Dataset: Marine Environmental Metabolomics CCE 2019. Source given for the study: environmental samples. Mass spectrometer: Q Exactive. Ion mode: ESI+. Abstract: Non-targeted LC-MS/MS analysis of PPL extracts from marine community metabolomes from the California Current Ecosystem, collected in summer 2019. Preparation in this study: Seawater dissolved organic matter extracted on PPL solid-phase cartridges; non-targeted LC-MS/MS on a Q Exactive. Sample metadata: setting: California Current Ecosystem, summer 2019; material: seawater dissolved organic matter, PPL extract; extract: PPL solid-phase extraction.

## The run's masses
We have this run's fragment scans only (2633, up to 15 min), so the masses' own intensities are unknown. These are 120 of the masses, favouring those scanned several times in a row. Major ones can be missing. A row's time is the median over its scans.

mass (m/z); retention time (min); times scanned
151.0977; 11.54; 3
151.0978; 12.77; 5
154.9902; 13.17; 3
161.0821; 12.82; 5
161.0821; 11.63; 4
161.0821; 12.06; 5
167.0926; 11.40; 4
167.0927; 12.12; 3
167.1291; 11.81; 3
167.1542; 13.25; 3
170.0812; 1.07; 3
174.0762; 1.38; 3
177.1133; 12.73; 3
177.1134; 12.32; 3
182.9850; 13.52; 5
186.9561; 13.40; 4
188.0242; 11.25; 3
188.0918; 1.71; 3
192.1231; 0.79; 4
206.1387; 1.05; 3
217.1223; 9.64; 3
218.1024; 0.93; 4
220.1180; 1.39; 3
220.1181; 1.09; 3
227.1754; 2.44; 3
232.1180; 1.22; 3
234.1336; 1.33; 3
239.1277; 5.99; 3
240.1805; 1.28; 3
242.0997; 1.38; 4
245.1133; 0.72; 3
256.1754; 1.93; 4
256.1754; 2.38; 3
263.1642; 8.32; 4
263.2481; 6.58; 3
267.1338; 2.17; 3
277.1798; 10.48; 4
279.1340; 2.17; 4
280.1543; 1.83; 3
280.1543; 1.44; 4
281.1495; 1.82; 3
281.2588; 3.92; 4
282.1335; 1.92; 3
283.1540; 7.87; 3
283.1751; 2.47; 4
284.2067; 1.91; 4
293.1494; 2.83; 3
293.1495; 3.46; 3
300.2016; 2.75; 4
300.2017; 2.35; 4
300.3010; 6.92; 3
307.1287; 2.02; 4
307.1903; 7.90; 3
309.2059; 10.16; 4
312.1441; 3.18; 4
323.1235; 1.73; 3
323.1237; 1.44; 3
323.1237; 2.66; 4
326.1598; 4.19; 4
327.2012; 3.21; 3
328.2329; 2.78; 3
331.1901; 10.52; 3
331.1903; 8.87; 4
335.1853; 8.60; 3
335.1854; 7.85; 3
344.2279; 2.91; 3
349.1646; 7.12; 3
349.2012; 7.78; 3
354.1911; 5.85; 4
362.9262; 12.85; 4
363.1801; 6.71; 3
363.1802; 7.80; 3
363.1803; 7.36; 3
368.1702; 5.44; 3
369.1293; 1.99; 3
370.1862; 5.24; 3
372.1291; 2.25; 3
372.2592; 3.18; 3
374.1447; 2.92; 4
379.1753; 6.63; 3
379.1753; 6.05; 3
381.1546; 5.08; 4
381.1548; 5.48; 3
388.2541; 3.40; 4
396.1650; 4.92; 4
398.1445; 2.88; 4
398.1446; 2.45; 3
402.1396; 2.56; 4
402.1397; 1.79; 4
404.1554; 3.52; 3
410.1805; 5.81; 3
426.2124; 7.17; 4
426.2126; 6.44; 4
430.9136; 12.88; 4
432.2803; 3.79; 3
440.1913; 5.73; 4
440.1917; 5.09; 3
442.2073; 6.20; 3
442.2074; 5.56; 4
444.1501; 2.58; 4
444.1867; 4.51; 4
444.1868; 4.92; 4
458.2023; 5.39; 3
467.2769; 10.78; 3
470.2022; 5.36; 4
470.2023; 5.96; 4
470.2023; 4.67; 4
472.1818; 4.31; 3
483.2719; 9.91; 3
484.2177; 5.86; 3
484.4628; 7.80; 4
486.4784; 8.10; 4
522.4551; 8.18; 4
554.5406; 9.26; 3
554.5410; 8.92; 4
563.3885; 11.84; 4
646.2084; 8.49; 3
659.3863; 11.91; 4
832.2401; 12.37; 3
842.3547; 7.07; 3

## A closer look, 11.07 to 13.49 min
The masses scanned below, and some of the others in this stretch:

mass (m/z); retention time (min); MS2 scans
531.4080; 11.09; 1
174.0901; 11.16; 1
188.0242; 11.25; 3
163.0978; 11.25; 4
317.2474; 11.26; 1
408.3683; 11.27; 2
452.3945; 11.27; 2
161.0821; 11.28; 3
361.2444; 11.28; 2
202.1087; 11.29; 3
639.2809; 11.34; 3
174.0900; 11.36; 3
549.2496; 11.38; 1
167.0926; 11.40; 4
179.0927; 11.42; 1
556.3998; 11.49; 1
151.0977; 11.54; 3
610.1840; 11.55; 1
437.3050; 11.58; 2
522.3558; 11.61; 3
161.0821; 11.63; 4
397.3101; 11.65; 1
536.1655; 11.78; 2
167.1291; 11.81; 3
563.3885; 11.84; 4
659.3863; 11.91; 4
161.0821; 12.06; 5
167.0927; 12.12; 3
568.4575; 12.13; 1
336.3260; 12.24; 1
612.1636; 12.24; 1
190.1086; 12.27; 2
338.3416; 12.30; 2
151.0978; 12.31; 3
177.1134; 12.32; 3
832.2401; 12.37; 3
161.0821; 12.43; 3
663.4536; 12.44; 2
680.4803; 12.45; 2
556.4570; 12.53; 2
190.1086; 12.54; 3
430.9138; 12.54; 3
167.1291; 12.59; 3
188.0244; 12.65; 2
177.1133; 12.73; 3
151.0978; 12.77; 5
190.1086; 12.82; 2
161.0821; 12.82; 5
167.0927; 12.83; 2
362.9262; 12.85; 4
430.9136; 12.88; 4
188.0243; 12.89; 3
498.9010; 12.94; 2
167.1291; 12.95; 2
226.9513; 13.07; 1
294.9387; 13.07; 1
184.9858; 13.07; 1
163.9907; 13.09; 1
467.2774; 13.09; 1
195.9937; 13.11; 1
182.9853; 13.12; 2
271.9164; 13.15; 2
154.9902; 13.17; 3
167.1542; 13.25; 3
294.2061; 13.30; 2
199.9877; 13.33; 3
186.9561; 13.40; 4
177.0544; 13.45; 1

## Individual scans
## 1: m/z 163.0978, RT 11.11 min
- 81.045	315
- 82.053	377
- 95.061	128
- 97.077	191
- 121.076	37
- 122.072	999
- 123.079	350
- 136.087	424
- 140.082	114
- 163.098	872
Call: Ion formula C8H11N4+; adduct and structure open. Estimated probability 1.00.
Annotated peaks: 81.045 C4H5N2+ loss of C4H6N2 | 95.061 C5H7N2+ loss of C3H4N2 | 97.077 C5H9N2+ loss of C3H2N2 | 122.072 C6H8N3+ loss of C2H3N | 123.079 C6H9N3+• | 136.087 C7H10N3+ loss of HCN | 163.098 precursor

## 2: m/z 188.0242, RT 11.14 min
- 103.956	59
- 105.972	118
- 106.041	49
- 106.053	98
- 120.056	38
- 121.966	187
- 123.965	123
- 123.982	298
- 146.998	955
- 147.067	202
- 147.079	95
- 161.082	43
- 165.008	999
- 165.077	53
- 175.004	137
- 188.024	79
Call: Likely iron adduct ion: FeC5H12N2O2+. A better scan would help confirm this. Estimated probability 0.79.

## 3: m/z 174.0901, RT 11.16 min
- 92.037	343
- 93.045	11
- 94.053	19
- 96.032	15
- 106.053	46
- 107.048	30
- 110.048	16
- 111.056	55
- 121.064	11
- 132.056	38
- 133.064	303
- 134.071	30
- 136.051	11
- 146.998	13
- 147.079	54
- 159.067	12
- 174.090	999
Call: Neutral losses: HCN to 147.079. By mass alone: 134.071 C7H8N3+, 132.056 C7H6N3+. No formula scored well. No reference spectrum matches.

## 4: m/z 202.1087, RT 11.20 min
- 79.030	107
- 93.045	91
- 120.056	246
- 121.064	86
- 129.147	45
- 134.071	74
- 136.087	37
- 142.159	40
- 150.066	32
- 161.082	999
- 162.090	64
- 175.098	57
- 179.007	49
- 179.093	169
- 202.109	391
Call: Ion formula C10H12N5+; adduct and structure open. Estimated probability 0.99.
Annotated peaks: 79.030 C4H3N2+ | 93.045 C5H5N2+ | 120.056 C6H6N3+ loss of C4H6N2 | 134.071 C7H8N3+ loss of C3H4N2 | 161.082 C8H9N4+ loss of C2H3N | 175.098 C9H11N4+ loss of HCN | 202.109 precursor

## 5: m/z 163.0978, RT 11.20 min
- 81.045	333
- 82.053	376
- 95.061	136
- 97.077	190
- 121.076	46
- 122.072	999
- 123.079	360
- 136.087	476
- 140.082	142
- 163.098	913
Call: Ion formula C8H11N4+; adduct and structure open. Estimated probability 1.00.
Annotated peaks: 81.045 C4H5N2+ loss of C4H6N2 | 95.061 C5H7N2+ loss of C3H4N2 | 97.077 C5H9N2+ loss of C3H2N2 | 121.076 C7H9N2+ loss of CH2N2 | 122.072 C6H8N3+ loss of C2H3N | 123.079 C6H9N3+• | 136.087 C7H10N3+ loss of HCN | 163.098 precursor

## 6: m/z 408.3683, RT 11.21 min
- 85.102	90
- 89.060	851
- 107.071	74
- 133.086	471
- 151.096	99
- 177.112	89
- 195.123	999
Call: Tentatively 2-[2-[2-(2-tetradecoxyethoxy)ethoxy]ethoxy]ethanol, CCCCCCCCCCCCCCOCCOCCOCCOCCO or a related isomer (C22H46O5, [M+NH4]+). Estimated probability 0.64.
Annotated peaks: 85.102 C6H13+ | 107.071 C4H11O3+ | 151.096 C6H15O4+ | 195.123 C8H19O5+

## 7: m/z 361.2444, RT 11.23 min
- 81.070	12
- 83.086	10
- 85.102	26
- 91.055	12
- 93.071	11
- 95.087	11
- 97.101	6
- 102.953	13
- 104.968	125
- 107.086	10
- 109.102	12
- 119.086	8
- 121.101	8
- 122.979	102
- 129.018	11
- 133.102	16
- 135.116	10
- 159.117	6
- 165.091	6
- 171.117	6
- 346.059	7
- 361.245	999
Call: By mass alone: 129.018 C5H5O4+, 121.101 C9H13+, 119.086 C9H11+, 109.102 C8H13+, 107.086 C8H11+, 93.071 C7H9+, 91.055 C7H7+, 83.086 C6H11+, 81.070 C6H9+. No formula scored well. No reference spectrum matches.

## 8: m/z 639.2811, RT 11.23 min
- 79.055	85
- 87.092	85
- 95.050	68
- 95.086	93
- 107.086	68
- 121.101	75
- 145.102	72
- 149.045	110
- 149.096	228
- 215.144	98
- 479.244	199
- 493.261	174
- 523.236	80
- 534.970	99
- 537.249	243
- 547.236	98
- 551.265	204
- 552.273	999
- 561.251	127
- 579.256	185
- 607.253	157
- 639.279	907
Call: By mass alone: 149.096 C10H13O+, 149.045 C5H9O5+, 145.102 C11H13+, 121.101 C9H13+, 95.086 C7H11+, 95.050 C6H7O+, 87.092 C4H11N2+, 79.055 C6H7+. No formula scored well. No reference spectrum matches.

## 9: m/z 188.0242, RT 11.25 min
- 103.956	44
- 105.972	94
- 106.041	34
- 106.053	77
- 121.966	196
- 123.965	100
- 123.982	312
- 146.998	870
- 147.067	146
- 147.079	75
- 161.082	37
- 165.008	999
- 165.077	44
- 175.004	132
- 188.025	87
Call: Likely iron adduct ion: FeC5H12N2O2+. A better scan would help confirm this. Estimated probability 0.79.

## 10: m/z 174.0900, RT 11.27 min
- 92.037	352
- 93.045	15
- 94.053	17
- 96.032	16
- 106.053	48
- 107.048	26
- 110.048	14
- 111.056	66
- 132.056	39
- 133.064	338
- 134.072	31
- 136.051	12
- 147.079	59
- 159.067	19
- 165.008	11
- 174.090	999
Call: Neutral losses: HCN to 147.079. By mass alone: 159.067 C8H7N4+, 134.072 C7H8N3+, 132.056 C7H6N3+. No formula scored well. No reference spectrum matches.

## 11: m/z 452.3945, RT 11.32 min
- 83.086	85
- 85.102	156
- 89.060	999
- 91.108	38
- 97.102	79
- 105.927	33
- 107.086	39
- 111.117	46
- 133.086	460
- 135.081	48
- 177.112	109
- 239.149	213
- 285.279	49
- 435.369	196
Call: Tentatively CCCCCCCCCCCCCCOCCOCCOCCOCCOCCO or a related isomer (C24H50O6, [M+NH4]+). Estimated probability 0.54. Class: Organooxygen compounds.
Annotated peaks: 83.086 C6H11+ | 85.102 C6H13+ | 97.102 C7H13+ | 111.117 C8H15+ | 135.081 C9H11O+ | 239.149 C10H23O6+ | 435.369 C24H51O6+ loss of NH3

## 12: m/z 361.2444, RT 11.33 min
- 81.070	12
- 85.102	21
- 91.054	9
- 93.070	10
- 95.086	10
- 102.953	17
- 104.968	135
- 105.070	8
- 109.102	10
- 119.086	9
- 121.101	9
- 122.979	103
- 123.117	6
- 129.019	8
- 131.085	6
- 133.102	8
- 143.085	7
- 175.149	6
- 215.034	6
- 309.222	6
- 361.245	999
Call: By mass alone: 143.085 C11H11+, 129.019 C5H5O4+, 121.101 C9H13+, 119.086 C9H11+, 109.102 C8H13+, 105.070 C8H9+, 93.070 C7H9+, 91.054 C7H7+, 85.102 C6H13+, 81.070 C6H9+. No formula scored well. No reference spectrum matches.

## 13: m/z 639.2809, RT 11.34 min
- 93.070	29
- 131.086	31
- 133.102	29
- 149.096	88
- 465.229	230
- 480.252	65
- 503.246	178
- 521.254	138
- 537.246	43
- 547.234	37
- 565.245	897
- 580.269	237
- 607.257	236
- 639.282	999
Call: Best ion formula, uncertain: C36H39N4O7+. Estimated probability 0.61.
Annotated peaks: 149.096 C10H13O+ | 503.246 C32H31N4O2+ | 565.245 C33H33N4O5+ loss of C3H6O2 | 607.257 C35H35N4O6+ loss of CH4O | 639.282 precursor

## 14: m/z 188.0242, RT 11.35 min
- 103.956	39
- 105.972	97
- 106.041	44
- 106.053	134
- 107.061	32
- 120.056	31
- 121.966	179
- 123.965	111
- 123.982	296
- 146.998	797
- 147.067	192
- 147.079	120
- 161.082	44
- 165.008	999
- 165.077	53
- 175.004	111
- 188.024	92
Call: Likely iron adduct ion: FeC5H12N2O2+. A better scan would help confirm this. Estimated probability 0.79.

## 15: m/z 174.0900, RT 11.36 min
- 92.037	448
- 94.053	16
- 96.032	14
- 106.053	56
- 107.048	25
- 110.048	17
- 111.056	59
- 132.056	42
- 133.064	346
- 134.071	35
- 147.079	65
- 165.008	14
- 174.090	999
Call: Neutral losses: HCN to 147.079. By mass alone: 134.071 C7H8N3+, 132.056 C7H6N3+. No formula scored well. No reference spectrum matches.

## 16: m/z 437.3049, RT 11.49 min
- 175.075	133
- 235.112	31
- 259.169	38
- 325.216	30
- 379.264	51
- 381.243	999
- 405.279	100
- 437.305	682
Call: Ion formula C29H41O3+; adduct and structure open. Estimated probability 1.00.
Annotated peaks: 175.075 C11H11O2+ | 379.264 C26H35O2+ loss of C3H6O | 381.243 C25H33O3+ loss of C4H8 | 405.279 C28H37O2+ loss of CH4O | 437.305 precursor

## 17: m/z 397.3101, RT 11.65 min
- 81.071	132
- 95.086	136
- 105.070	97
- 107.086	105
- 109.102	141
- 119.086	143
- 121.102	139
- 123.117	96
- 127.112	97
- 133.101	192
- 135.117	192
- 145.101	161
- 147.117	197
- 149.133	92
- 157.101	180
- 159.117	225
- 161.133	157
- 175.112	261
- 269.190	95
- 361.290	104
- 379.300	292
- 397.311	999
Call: Ion formula C27H41O2+; adduct and structure open. Estimated probability 1.00. Class: Steroids and steroid derivatives.
Annotated peaks: 81.071 C6H9+ | 95.086 C7H11+ | 105.070 C8H9+ | 107.086 C8H11+ | 109.102 C8H13+ | 119.086 C9H11+ | 121.102 C9H13+ | 123.117 C9H15+ | 127.112 C8H15O+ | 135.117 C10H15+ | 145.101 C11H13+ | 147.117 C11H15+ | 149.133 C11H17+ | 157.101 C12H13+ | 159.117 C12H15+ | 161.133 C12H17+ | 175.112 C12H15O+ | 269.190 C19H25O+ | 361.290 C27H37+ loss of 2 H2O | 379.300 C27H39O+ loss of H2O | 397.311 precursor

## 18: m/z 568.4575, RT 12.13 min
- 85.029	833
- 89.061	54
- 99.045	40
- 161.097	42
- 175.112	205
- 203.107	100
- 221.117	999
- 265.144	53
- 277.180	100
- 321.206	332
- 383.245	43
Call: Likely formula C33H58O6 ([M+NH4]+, ion C33H62NO6+). Estimated probability 0.86.
Annotated peaks: 85.029 C4H5O2+ | 99.045 C5H7O2+ | 161.097 C11H13O+ | 175.112 C12H15O+ | 203.107 C13H15O2+ | 221.117 C13H17O3+ | 265.144 C15H21O4+ | 277.180 C17H25O3+ | 383.245 C21H35O6+

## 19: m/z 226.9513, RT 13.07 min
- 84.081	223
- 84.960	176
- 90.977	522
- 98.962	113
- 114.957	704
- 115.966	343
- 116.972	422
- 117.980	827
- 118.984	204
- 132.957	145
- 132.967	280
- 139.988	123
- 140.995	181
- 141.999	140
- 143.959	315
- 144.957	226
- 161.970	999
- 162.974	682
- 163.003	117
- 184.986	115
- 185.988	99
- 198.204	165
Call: Reads as salt cluster ion. Estimated probability 0.80.

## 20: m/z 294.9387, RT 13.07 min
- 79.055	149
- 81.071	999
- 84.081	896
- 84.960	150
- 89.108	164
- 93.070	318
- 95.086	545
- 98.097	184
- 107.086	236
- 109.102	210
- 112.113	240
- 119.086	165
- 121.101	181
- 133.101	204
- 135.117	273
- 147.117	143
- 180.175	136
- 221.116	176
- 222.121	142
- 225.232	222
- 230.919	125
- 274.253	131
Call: Reads as salt cluster ion. A better scan would help confirm this. Estimated probability 0.78.

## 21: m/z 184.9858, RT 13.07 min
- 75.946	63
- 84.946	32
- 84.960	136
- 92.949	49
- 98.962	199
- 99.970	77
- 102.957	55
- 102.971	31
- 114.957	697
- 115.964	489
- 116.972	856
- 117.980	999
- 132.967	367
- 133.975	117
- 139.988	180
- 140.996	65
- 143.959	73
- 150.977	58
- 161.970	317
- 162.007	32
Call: Reads as inorganic or metal-containing ion. Estimated probability 0.80.

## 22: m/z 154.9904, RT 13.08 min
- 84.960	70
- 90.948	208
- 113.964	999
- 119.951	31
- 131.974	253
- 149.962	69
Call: Reads as inorganic or metal-containing ion. Estimated probability 0.80.

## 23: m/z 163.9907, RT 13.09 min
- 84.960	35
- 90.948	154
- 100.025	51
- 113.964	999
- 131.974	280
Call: Reads as inorganic or metal-containing ion. Estimated probability 0.80.

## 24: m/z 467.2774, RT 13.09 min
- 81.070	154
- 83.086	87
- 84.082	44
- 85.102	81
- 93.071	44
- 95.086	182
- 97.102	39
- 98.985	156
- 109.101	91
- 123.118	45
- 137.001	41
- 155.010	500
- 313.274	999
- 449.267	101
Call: Best ion formula, uncertain: C22H44O8P+. Estimated probability 0.68.
Annotated peaks: 81.070 C6H9+ | 83.086 C6H11+ | 85.102 C6H13+ | 93.071 C7H9+ | 95.086 C7H11+ | 98.985 H4O4P+ | 109.101 C8H13+ | 123.118 C9H15+ | 137.001 C3H6O4P+ | 155.010 C3H8O5P+ | 313.274 C19H37O3+ | 449.267 C22H42O7P+ loss of H2O

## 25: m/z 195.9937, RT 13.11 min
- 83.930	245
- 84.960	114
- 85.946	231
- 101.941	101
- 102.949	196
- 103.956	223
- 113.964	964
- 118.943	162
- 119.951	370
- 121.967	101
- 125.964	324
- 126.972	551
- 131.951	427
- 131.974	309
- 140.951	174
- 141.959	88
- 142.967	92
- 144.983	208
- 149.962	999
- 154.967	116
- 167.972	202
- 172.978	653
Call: Reads as inorganic or metal-containing ion. Estimated probability 0.80.

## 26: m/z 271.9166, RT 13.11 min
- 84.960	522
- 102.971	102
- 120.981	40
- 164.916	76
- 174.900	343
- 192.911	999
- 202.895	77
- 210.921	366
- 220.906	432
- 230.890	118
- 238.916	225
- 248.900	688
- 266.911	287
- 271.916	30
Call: Reads as inorganic or metal-containing ion. Estimated probability 0.80.

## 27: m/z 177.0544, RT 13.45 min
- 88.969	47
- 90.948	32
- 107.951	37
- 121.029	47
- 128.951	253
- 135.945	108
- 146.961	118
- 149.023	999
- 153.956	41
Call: Tentatively Monoethyl phthalate, CCOC(=O)c1ccccc1C(=O)O (C10H10O4, [M+H-H2O]+). Estimated probability 0.56.
Candidates for C10H10O4 [M+H-H2O]+, with the chance of each: 56% Monoethyl phthalate, CCOC(=O)c1ccccc1C(=O)O | 44% something else
Annotated peaks: 121.029 C7H5O2+ loss of C3H4O | 149.023 C8H5O3+ loss of C2H4

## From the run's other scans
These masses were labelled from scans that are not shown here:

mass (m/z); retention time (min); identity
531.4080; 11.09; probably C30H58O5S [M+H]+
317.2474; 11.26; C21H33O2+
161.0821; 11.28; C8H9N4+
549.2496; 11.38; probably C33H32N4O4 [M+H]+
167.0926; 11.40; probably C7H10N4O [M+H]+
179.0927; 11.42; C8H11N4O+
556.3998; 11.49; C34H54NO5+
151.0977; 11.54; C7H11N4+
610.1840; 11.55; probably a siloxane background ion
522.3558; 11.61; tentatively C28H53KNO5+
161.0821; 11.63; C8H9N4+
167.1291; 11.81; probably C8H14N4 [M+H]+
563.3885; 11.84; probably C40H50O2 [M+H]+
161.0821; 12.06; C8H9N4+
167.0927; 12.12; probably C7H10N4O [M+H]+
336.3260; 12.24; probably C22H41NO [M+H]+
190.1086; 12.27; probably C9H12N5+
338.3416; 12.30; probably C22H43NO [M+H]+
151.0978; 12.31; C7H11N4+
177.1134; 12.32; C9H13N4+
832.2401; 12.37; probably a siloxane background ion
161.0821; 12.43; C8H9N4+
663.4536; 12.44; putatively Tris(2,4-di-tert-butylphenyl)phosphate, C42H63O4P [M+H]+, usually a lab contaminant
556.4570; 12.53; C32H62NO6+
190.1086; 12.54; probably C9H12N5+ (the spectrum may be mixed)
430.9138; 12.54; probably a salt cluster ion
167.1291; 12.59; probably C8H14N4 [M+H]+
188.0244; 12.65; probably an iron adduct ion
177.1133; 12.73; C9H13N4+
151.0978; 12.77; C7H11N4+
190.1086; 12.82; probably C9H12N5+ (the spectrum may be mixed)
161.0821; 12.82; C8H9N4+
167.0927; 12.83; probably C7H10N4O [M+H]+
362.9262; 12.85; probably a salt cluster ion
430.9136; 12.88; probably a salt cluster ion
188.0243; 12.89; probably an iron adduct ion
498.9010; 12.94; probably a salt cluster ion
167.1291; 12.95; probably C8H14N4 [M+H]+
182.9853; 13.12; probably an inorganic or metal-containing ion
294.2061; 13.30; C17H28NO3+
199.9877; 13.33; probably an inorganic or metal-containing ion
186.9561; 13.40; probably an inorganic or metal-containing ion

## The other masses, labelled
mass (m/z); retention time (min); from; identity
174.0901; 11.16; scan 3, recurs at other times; unlabelled (perhaps background, or a peak's tail)
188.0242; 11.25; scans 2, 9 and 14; probably an iron adduct ion
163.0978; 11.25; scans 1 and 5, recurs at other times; C8H11N4+ (perhaps background, or a peak's tail)
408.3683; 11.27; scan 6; tentatively 2-[2-[2-(2-tetradecoxyethoxy)ethoxy]ethoxy]ethanol or an isomer, C22H46O5 [M+NH4]+, usually a lab contaminant
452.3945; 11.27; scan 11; tentatively CCCCCCCCCCCCCCOCCOCCOCCOCCOCCO or an isomer, C24H50O6 [M+NH4]+, usually a lab contaminant
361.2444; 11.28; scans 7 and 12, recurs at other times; unlabelled (perhaps background, or a peak's tail)
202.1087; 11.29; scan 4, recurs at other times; C10H12N5+ (perhaps background, or a peak's tail)
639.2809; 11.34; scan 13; tentatively C36H39N4O7+
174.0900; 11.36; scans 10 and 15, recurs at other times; unlabelled (perhaps background, or a peak's tail)
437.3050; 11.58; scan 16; C29H41O3+
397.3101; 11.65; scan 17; C27H41O2+
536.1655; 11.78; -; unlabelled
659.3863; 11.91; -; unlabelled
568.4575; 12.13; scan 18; probably C33H58O6 [M+NH4]+
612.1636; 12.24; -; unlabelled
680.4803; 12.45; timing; probably [M+NH4]+ of the molecule that gives 663.4536 (putatively Tris(2,4-di-tert-butylphenyl)phosphate), usually a lab contaminant
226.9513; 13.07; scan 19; probably a salt cluster ion
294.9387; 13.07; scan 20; probably a salt cluster ion
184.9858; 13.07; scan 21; probably an inorganic or metal-containing ion
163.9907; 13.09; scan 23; probably an inorganic or metal-containing ion
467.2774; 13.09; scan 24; tentatively C22H44O8P+
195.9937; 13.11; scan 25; probably an inorganic or metal-containing ion
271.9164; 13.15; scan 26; probably an inorganic or metal-containing ion
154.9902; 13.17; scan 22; probably an inorganic or metal-containing ion
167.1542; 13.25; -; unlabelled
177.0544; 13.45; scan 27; tentatively Monoethyl phthalate, C10H10O4 [M+H-H2O]+, usually a lab contaminant

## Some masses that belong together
- At 12.44 min, 2 masses probably come from one molecule, putatively Tris(2,4-di-tert-butylphenyl)phosphate (C42H63O4P), usually a lab contaminant: 663.4536 [M+H]+ and 680.4803 [M+NH4]+.